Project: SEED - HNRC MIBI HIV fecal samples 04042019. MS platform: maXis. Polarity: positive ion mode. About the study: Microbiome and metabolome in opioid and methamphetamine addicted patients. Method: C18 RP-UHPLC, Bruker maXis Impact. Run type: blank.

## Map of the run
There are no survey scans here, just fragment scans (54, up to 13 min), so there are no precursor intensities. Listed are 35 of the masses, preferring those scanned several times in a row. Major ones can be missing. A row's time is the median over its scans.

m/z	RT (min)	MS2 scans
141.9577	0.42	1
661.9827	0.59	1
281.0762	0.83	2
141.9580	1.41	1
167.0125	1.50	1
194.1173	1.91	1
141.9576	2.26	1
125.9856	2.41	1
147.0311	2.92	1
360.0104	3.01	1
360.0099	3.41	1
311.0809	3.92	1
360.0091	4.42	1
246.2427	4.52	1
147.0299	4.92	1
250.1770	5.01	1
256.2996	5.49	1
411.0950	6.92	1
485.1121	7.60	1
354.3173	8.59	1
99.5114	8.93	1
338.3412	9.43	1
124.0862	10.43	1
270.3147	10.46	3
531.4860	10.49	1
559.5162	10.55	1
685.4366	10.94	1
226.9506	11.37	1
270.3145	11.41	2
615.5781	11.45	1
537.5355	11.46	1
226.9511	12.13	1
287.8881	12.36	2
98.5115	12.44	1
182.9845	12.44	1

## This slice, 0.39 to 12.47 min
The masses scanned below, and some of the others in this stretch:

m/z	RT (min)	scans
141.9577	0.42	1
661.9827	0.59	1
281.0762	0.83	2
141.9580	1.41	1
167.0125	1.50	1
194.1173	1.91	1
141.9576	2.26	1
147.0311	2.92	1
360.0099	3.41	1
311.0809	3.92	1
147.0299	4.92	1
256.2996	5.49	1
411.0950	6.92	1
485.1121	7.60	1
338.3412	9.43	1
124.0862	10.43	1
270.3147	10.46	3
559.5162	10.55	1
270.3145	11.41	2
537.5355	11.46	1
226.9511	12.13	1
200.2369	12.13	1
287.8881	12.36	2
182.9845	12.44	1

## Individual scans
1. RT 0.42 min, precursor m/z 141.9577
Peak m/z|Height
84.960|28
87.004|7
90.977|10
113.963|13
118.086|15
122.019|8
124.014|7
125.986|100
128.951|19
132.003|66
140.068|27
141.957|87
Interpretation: Neutral losses: CO to 113.963.

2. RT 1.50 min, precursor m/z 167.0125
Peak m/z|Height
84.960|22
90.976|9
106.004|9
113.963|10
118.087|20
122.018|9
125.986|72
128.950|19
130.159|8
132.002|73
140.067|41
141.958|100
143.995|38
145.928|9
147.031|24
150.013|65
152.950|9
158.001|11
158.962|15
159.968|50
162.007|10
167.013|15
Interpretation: No confident match or formula.

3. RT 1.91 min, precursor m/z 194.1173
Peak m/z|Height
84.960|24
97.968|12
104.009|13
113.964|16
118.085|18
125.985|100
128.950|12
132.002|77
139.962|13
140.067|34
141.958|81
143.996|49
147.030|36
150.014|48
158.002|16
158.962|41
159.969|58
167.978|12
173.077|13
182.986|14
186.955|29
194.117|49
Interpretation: Tentative composition C11H16NO2+. May be an in-source fragment. Much of the strong signal is not assigned to this ion.

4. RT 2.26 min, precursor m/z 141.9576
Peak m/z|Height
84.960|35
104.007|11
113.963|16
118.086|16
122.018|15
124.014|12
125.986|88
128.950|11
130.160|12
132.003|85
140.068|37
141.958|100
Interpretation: Neutral losses: CO to 113.963.

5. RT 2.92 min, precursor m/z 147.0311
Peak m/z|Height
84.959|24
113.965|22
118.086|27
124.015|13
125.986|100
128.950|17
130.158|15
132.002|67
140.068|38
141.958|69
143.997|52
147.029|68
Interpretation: No annotation.

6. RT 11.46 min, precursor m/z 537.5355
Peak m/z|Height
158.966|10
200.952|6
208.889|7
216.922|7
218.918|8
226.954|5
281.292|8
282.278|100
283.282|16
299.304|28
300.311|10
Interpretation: [M+H]+ of C34H68N2O2; a weak lead is N-[2-(hexadecanoylamino)ethyl]hexadecanamide, CCCCCCCCCCCCCCCC(=O)NCCNC(=O)CCCCCCCCCCCCCCC or something close to it. Likely class: Fatty Acyls.
Annotated peaks:
- m/z 281.292 C18H37N2+
- m/z 282.278 C18H36NO+
- m/z 299.304 C18H39N2O+

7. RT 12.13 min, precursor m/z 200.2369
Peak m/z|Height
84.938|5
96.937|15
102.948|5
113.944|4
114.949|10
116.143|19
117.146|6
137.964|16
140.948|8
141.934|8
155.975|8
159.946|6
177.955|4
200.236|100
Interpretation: Tentative composition C13H30N+.

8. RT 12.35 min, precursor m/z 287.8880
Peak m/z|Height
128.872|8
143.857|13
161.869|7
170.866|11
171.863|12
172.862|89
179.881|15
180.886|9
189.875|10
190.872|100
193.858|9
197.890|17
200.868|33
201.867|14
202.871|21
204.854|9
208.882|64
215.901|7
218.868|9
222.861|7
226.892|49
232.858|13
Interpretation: Likely inorganic or metal-containing ion.

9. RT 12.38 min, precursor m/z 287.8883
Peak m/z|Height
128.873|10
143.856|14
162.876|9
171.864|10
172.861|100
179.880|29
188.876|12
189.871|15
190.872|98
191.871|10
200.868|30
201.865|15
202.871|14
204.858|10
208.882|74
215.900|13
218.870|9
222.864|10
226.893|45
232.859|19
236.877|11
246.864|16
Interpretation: Likely inorganic or metal-containing ion.

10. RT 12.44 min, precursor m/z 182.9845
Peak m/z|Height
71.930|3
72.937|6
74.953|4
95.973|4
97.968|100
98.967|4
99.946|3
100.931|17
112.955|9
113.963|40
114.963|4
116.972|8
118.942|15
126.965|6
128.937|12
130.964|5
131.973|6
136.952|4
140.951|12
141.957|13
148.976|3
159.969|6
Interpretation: Likely inorganic or metal-containing ion.

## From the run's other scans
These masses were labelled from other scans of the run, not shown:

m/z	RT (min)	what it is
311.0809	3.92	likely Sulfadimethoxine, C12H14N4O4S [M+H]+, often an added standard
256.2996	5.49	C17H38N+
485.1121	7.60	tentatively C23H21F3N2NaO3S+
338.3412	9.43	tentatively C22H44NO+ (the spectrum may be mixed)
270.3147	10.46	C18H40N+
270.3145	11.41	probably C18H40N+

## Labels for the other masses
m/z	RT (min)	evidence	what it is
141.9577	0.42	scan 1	unassigned
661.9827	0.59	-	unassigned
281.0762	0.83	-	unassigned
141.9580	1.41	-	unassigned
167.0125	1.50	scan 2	unassigned
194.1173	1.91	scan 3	tentatively C11H16NO2+ (the spectrum may be mixed)
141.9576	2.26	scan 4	unassigned
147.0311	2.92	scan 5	unassigned
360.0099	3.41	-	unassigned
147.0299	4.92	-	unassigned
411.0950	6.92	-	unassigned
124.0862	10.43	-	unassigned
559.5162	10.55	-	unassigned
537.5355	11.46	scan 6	tentatively N-[2-(hexadecanoylamino)ethyl]hexadecanamide or an isomer, C34H68N2O2 [M+H]+, usually a lab contaminant
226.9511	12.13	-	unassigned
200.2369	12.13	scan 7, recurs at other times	tentatively C13H30N+ (perhaps background, or a peak's tail)
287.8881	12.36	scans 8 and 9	probably an inorganic or metal-containing ion
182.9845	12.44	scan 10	probably an inorganic or metal-containing ion